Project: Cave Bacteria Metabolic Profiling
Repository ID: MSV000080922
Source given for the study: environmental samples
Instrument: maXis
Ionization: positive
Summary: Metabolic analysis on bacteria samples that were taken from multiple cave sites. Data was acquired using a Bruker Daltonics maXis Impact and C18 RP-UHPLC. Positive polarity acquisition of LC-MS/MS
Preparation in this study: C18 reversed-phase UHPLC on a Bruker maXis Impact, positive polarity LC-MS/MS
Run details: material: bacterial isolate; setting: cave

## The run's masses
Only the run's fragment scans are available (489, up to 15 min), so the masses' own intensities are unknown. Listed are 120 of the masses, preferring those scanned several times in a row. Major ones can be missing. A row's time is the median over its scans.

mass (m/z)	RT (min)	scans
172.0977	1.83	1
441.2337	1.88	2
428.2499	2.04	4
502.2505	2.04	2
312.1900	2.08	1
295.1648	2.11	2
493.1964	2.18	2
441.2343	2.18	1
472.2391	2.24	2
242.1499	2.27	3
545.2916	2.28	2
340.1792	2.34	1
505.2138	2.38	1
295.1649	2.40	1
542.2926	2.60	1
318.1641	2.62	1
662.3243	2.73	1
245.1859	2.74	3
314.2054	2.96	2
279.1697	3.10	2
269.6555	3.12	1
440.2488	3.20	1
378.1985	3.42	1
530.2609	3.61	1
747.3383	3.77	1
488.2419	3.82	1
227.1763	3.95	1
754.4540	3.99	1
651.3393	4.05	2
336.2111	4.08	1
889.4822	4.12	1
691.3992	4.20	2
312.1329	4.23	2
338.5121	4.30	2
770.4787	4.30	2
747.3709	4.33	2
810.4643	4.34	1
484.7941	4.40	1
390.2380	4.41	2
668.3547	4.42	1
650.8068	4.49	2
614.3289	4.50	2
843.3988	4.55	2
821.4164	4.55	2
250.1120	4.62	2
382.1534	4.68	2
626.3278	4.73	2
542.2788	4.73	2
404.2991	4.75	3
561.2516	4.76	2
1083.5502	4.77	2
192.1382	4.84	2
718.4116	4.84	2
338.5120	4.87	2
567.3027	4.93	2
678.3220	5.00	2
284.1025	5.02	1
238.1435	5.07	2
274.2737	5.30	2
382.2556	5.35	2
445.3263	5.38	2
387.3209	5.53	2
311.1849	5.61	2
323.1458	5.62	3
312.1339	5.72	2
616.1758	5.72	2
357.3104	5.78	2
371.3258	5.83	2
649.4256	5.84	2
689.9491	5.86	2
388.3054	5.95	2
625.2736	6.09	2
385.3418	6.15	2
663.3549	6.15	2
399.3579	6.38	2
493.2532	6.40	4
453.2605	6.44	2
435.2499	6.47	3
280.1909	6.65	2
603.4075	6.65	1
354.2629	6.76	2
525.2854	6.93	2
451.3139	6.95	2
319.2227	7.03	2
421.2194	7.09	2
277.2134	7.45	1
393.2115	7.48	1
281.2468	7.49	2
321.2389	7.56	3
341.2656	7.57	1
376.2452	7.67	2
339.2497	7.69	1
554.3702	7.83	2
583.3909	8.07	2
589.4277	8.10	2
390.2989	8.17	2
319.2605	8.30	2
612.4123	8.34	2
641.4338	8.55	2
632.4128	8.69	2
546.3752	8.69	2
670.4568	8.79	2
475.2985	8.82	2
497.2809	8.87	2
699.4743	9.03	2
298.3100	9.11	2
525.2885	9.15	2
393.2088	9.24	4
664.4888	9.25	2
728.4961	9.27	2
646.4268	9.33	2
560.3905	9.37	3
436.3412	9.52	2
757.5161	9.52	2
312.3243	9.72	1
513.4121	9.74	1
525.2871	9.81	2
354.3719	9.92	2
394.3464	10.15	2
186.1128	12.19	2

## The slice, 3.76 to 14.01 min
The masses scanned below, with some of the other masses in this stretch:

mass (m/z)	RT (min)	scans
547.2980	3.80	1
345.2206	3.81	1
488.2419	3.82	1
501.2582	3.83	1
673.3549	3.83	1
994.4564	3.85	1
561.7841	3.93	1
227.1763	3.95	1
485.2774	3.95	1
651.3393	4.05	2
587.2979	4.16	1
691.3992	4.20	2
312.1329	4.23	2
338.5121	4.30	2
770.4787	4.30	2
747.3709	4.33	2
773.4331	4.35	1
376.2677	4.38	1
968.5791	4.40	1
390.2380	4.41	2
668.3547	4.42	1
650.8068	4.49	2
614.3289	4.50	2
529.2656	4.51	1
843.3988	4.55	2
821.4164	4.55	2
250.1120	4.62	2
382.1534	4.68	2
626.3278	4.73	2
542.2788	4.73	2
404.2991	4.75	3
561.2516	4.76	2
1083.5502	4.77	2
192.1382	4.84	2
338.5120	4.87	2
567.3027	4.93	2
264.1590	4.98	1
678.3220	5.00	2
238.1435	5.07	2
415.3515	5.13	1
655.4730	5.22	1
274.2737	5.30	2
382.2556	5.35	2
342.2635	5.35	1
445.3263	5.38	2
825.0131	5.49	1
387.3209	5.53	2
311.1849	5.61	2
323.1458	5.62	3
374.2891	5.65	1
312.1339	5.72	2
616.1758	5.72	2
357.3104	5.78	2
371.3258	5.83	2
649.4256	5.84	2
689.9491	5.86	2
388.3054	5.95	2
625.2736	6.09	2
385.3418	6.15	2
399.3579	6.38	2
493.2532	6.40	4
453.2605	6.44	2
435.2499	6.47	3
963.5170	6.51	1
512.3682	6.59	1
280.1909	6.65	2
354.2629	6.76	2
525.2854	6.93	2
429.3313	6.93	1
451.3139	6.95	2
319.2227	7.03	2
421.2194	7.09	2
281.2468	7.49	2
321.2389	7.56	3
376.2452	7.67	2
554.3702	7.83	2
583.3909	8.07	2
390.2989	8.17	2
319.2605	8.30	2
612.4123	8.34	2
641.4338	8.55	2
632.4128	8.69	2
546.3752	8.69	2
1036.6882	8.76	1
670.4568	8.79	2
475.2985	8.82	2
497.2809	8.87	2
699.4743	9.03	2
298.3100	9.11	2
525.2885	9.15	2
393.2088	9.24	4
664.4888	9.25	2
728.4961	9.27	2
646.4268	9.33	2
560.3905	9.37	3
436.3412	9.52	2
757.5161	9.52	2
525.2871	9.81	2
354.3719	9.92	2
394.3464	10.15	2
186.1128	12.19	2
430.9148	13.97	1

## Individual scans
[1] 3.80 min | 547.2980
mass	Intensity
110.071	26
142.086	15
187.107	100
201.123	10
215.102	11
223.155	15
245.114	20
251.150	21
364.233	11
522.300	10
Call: Unknown.

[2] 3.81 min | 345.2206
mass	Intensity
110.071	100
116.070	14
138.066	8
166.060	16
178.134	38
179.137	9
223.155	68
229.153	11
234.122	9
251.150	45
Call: Reads as magnesium adduct ion (MgC13H34N2O5Na+).

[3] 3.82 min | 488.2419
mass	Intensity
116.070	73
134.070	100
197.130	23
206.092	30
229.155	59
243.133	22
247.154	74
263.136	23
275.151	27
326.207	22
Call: Low-mass fragments fit 116.070 C5H10NO2+.

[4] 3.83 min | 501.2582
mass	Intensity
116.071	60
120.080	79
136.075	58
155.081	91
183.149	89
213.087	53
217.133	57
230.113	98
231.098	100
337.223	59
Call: Low-mass fragments fit 116.071 C5H10NO2+.

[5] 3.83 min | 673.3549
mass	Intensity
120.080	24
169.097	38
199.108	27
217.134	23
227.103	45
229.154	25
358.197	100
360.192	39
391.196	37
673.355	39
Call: Unassigned.

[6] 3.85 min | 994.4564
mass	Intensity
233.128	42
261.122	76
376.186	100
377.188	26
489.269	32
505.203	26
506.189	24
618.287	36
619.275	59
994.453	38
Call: Ion formula probably C47H64N9O15+.

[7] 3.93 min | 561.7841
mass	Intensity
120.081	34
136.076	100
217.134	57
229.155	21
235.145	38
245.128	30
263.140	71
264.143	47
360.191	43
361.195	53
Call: Not annotated.

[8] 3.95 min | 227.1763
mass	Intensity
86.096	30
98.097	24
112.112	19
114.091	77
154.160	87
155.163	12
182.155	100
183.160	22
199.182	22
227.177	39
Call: The ion is C12H23N2O2+.
Fragment ions: m/z 227.177 precursor | m/z 199.182 C11H23N2O+ | m/z 182.155 C11H20NO+ | m/z 154.160 C10H20N+ | m/z 114.091 C6H12NO+ | m/z 112.112 C7H14N+ | m/z 98.097 C6H12N+ | m/z 86.096 C5H12N+

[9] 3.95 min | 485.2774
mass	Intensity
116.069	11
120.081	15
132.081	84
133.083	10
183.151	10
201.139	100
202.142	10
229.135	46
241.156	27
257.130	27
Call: Ion formula probably C26H37N4O5+.
Fragment ions: m/z 241.156 C12H21N2O3+ | m/z 229.135 C14H17N2O+ | m/z 201.139 C13H17N2+ | m/z 183.151 C10H19N2O+ | m/z 132.081 C9H10N+ | m/z 120.081 C8H10N+

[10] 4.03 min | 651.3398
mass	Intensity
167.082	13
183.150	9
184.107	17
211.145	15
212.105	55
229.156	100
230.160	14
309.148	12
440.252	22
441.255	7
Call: Likely formula C30H46N6O10 ([M+H]+, ion C30H47N6O10+). This scan alone may not settle the call.
Fragment ions: m/z 211.145 C11H19N2O2+ | m/z 184.107 C8H14N3O2+ | m/z 183.150 C10H19N2O+ | m/z 167.082 C8H11N2O2+

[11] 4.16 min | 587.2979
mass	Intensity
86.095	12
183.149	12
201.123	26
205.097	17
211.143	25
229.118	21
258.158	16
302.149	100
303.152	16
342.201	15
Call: Low-mass fragments fit 86.095 C5H12N+.

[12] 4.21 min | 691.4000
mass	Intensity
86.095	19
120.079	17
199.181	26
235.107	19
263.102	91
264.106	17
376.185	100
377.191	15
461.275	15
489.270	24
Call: Low-mass fragments fit 86.095 C5H12N+. Commonly read as 86.095 (leucine or isoleucine immonium), though other structures fit.

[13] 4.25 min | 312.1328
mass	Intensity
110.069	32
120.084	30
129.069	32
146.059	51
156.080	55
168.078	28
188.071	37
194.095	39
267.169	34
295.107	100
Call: The ion is C17H18N3O3+. This scan alone may not settle the call.
Fragment ions: m/z 295.107 C17H15N2O3+ | m/z 188.071 C11H10NO2+ | m/z 156.080 C11H10N+ | m/z 146.059 C9H8NO+ | m/z 129.069 C10H9+

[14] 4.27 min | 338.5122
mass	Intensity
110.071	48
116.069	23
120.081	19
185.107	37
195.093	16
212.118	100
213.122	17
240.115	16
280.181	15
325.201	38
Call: Low-mass fragments fit 116.069 C5H10NO2+.

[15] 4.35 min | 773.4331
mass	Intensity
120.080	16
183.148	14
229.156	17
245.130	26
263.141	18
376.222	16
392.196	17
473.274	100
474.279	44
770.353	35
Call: Unassigned.

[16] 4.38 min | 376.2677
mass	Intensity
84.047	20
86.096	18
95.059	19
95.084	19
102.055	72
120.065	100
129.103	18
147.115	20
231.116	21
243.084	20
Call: Low-mass fragments fit 120.065 C4H10NO3+, 102.055 C4H8NO2+, 86.096 C5H12N+. Commonly read as 86.096 (leucine or isoleucine immonium), though other structures fit.

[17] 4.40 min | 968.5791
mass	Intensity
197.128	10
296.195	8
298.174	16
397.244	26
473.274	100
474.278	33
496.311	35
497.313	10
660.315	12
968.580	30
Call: Likely formula C49H77N9O11 ([M+H]+, ion C49H78N9O11+).
Possible structures for C49H77N9O11 [M+H]+ (probability): CC(C)CC(NC(=O)C(Cc1ccccc1)NC(=O)C1CCCN1C(=O)C1CCCN1C(=O)C(NC(=O)C(NC(=O)C(NC(=O)C1CCCN1C(=O)C(N)C(C)O)C(C)C)C(C)C)C(C)C)C(=O)O: 0.38 | none of these: 0.62

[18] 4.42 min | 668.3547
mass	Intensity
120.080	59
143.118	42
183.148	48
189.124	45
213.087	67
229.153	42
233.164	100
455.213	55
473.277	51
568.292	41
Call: Not annotated.

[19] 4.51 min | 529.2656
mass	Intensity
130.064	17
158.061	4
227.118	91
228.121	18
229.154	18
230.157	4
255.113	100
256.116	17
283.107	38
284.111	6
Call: Ion formula probably C27H37N4O7+. Another ion of the same compound would help confirm this.
Fragment ions: m/z 255.113 C15H15N2O2+ | m/z 229.154 C11H21N2O3+ | m/z 227.118 C14H15N2O+ | m/z 158.061 C10H8NO+ | m/z 130.064 C9H8N+

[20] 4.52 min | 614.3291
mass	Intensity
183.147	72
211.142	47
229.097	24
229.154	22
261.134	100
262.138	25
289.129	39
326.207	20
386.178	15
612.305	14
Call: Ion formula probably C30H44N7O7+.
Fragment ions: m/z 229.154 C11H21N2O3+ | m/z 229.097 C13H13N2O2+

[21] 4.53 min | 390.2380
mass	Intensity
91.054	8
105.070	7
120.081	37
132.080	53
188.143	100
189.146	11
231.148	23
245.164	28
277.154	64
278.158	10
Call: Ion formula probably C21H32N3O4+.
Fragment ions: m/z 277.154 C15H21N2O3+ | m/z 245.164 C15H21N2O+ | m/z 231.148 C14H19N2O+ | m/z 188.143 C13H18N+ | m/z 132.080 C9H10N+ | m/z 120.081 C8H10N+ | m/z 105.070 C8H9+ | m/z 91.054 C7H7+

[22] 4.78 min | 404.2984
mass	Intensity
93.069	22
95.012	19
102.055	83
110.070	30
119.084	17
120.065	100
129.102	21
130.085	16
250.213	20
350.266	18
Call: Mass differences fit 3 H2O to 350.266. Low-mass fragments fit 120.065 C4H10NO3+, 102.055 C4H8NO2+.

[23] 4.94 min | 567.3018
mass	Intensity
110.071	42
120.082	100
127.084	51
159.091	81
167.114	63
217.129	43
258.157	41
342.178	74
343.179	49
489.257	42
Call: Mass differences fit C6H6 to 489.257.

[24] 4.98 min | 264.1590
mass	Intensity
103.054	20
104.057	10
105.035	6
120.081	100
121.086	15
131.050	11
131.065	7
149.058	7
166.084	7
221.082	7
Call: Likely formula C15H21NO3 ([M+H]+, ion C15H22NO3+).
Fragment ions: m/z 149.058 C9H9O2+ | m/z 131.050 C9H7O+ | m/z 120.081 C8H10N+ | m/z 105.035 C7H5O+ | m/z 103.054 C8H7+
Possible structures for C15H21NO3 [M+H]+ (probability): Phe-C6:0, CCCCCC(=O)NC(Cc1ccccc1)C(=O)O: 0.43 | 2-(4-methylpentanoylamino)-3-phenylpropanoic acid, CC(C)CCC(=O)NC(Cc1ccccc1)C(=O)O: 0.20 | none of these: 0.37

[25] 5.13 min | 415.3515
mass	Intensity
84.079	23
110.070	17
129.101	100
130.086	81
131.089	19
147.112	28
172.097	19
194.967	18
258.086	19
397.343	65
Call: Mass differences fit H2O to 397.343. Formula candidates: C23H47N2O4+ 0.69. Top candidate: [M+H]+ of C23H46N2O4. Under C23H47N2O4+: assigned product ions: 397.343 C23H45N2O3+, 172.097 C8H14NO3+, 147.112 C6H15N2O2+, 130.086 C6H12NO2+, 129.101 C6H13N2O+, 84.079 C5H10N+.

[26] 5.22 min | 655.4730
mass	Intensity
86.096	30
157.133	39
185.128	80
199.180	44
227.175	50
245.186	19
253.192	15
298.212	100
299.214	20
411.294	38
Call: Ion formula probably C33H63N6O7+.
Fragment ions: m/z 253.192 C14H25N2O2+ | m/z 245.186 C12H25N2O3+ | m/z 227.175 C12H23N2O2+ | m/z 199.180 C11H23N2O+ | m/z 185.128 C9H17N2O2+ | m/z 157.133 C8H17N2O+ | m/z 86.096 C5H12N+

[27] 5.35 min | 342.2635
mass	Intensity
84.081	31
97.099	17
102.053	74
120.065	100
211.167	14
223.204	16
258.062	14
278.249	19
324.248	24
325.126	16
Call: The ion is C19H36NO4+.
Fragment ions: m/z 278.249 C18H32NO+ | m/z 223.204 C15H27O+ | m/z 211.167 C13H23O2+ | m/z 120.065 C4H10NO3+ | m/z 102.053 C4H8NO2+ | m/z 84.081 C5H10N+

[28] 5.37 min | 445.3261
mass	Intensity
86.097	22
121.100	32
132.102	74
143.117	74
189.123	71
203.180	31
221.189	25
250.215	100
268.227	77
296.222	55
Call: Low-mass fragments fit 86.097 C5H12N+. Commonly read as 86.097 (leucine or isoleucine immonium), though other structures fit. Formula candidates: C23H45N2O6+ 0.26.

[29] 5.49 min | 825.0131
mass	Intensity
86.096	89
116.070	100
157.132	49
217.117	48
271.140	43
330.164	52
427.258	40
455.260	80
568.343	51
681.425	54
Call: Low-mass fragments fit 116.070 C5H10NO2+, 86.096 C5H12N+. Commonly read as 86.096 (leucine or isoleucine immonium), though other structures fit.

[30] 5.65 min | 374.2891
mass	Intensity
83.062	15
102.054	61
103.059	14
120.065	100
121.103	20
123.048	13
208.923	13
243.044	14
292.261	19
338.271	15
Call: The ion is C20H40NO5+.
Fragment ions: m/z 338.271 C20H36NO3+ | m/z 292.261 C19H34NO+ | m/z 121.103 C9H13+ | m/z 120.065 C4H10NO3+ | m/z 102.054 C4H8NO2+

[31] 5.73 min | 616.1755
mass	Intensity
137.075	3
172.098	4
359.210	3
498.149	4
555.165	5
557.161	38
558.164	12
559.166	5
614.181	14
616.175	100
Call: Not annotated.

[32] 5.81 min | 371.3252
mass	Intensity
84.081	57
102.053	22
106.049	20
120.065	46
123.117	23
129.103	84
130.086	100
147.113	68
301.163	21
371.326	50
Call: The ion is C21H43N2O3+.
Fragment ions: m/z 371.326 precursor | m/z 147.113 C6H15N2O2+ | m/z 130.086 C6H12NO2+ | m/z 129.103 C6H13N2O+ | m/z 123.117 C9H15+ | m/z 120.065 C4H10NO3+ | m/z 106.049 C3H8NO3+ | m/z 84.081 C5H10N+

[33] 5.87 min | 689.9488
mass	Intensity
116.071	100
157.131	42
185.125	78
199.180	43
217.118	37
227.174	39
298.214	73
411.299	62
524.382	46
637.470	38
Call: Low-mass fragments fit 116.071 C5H10NO2+.

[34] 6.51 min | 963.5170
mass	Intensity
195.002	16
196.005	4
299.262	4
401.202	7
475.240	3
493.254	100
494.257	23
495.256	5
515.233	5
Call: Ion formula probably C42H86NaO18P2+.

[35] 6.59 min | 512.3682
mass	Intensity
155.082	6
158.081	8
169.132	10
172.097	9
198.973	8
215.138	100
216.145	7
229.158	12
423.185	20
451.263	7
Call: Formula candidates: C27H50N3O6+ 0.39.

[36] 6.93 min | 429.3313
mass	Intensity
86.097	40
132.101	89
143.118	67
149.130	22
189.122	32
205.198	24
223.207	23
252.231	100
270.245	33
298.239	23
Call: Low-mass fragments fit 86.097 C5H12N+. Commonly read as 86.097 (leucine or isoleucine immonium), though other structures fit.

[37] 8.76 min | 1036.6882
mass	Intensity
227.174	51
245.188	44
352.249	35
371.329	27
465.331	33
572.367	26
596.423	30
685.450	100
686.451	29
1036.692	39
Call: Likely formula C53H93N7O13 ([M+H]+, ion C53H94N7O13+). Class: Peptidomimetics.
Fragment ions: m/z 1036.692 precursor | m/z 227.174 C12H23N2O2+
Possible structures for C53H93N7O13 [M+H]+ (probability): Surfactin C, CC(C)CCCCCCCCCC1CC(O)=NC(CCC(=O)O)C(O)=NC(CC(C)C)C(O)=NC(CC(C)C)C(O)=NC(C(C)C)C(O)=NC(CC(=O)O)C(O)=NC(CC(C)C)C(O)=NC(CC(C)C)C(=O)O1: 0.28 | CC(C)CCCCCCCCCCC1OC(=O)C(CC(C)C)NC(=O)C(CC(C)C)NC(=O)C(CC(=O)O)NC(=O)C(C(C)C)NC(=O)C(CC(C)C)NC(=O)C(CC(C)C)NC(=O)C(CCC(=O)O)NC1=O: 0.16 | Esperin, CCCCCCCCCCCCC1CC(=O)NC(CCC(=O)O)C(=O)NC(CC(C)C)C(=O)NC(CC(C)C)C(=O)NC(C(C)C)C(=O)NC(C(=O)NC(CC(C)C)C(=O)NC(CC(C)C)C(=O)O)CC(=O)O1: 0.05 | CCC(C)CCCCCCCCC1CC(O)=NC(CCC(=O)O)C(O)=NC(CC(C)C)C(O)=NC(CC(C)C)C(O)=NC(C(C)C)C(O)=NC(CC(=O)O)C(O)=NC(CC(C)C)C(O)=NC(CC(C)C)C(=O)O1: 0.04 | CCCCCCCCCCCCC1CC(=O)NC(CCC(=O)O)C(=O)NC(CC(C)C)C(=O)NC(CC(C)C)C(=O)NC(C(C)C)C(=O)NC(CC(=O)O)C(=O)NC(CC(C)C)C(=O)NC(CC(C)C)C(=O)O1: 0.03 | none of these: 0.44

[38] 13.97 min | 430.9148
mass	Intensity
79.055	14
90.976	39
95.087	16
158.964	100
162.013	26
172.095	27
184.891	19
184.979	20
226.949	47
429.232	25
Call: Low-mass fragments fit 95.087 C7H11+, 79.055 C6H7+.

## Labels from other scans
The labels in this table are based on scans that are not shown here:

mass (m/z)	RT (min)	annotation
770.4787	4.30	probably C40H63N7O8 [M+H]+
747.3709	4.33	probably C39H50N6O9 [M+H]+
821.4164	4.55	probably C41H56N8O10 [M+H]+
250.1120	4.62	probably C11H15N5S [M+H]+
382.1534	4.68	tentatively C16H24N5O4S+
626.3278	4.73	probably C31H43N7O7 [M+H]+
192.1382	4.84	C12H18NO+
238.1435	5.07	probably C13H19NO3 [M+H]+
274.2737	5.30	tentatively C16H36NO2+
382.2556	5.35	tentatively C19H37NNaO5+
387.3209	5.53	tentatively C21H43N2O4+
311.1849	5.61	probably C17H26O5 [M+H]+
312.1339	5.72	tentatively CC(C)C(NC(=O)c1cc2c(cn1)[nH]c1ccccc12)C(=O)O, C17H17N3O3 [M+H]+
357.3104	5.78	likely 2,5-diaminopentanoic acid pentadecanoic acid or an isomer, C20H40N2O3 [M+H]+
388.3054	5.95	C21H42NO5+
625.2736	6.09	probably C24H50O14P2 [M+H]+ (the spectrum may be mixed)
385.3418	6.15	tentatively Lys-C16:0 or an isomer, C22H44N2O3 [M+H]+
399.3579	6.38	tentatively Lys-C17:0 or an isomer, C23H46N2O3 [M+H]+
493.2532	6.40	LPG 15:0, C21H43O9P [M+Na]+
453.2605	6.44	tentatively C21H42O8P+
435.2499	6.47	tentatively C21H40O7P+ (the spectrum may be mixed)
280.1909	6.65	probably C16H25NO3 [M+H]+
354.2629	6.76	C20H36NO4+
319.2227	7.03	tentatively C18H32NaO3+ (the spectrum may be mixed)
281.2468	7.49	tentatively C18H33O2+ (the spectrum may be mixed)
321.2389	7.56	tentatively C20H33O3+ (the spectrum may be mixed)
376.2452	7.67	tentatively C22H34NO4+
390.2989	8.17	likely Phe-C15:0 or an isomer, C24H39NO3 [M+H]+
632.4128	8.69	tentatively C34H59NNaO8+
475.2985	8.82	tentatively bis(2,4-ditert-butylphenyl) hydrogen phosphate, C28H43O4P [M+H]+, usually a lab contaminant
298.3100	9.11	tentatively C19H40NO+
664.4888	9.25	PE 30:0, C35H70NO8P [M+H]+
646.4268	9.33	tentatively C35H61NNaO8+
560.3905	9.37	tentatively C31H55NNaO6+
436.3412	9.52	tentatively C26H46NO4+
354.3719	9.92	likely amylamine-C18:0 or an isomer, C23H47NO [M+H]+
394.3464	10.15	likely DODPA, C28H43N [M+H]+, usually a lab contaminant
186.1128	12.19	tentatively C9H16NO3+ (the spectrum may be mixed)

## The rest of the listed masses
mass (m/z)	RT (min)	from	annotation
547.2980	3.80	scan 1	unlabelled
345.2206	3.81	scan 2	probably a magnesium adduct ion
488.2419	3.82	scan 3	unlabelled
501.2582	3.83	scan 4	unlabelled
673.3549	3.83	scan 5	unlabelled
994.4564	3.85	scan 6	tentatively C47H64N9O15+
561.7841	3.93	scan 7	unlabelled
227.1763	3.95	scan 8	C12H23N2O2+
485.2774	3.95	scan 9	tentatively C26H37N4O5+
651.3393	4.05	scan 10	probably C30H46N6O10 [M+H]+
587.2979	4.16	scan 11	unlabelled
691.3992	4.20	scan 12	unlabelled
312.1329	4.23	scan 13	probably C17H18N3O3+
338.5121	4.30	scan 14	unlabelled
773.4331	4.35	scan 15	unlabelled
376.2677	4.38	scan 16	unlabelled
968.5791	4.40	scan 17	probably C49H77N9O11 [M+H]+
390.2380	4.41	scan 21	tentatively C21H32N3O4+
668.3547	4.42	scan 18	unlabelled
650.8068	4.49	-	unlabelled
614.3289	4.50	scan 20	tentatively C30H44N7O7+
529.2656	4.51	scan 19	tentatively C27H37N4O7+
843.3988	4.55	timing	probably [M+Na]+ of the molecule that gives 821.4164 (C41H56N8O10)
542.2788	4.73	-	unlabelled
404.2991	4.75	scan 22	unlabelled
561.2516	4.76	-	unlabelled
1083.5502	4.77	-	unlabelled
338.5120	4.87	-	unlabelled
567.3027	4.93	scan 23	unlabelled
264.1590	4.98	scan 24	probably C15H21NO3 [M+H]+
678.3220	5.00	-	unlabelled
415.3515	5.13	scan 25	unlabelled
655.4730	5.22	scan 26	tentatively C33H63N6O7+
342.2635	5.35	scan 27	C19H36NO4+
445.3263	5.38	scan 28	unlabelled
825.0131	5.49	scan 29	unlabelled
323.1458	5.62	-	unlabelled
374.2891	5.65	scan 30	C20H40NO5+
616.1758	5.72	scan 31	unlabelled
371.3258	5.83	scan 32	C21H43N2O3+
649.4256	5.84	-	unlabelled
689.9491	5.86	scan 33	unlabelled
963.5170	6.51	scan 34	tentatively C42H86NaO18P2+
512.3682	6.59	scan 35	unlabelled
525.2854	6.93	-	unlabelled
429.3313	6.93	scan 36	unlabelled
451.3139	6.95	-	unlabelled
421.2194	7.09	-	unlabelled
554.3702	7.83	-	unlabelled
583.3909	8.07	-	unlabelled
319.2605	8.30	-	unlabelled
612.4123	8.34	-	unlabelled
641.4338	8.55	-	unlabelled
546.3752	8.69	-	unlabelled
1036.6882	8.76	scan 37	probably C53H93N7O13 [M+H]+
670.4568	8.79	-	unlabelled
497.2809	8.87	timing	probably [M+Na]+ of the molecule that gives 475.2985 (C28H43O4P), usually a lab contaminant
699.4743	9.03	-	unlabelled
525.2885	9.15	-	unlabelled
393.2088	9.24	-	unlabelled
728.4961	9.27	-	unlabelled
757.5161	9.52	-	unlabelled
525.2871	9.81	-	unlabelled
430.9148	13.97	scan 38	unlabelled

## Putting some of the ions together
- At 4.55 min, 2 masses probably come from one molecule, C41H56N8O10: 821.4164 [M+H]+ and 843.3988 [M+Na]+.
- At 8.82 min, 2 masses probably come from one molecule, tentatively bis(2,4-ditert-butylphenyl) hydrogen phosphate (C28H43O4P), usually a lab contaminant: 475.2985 [M+H]+ and 497.2809 [M+Na]+.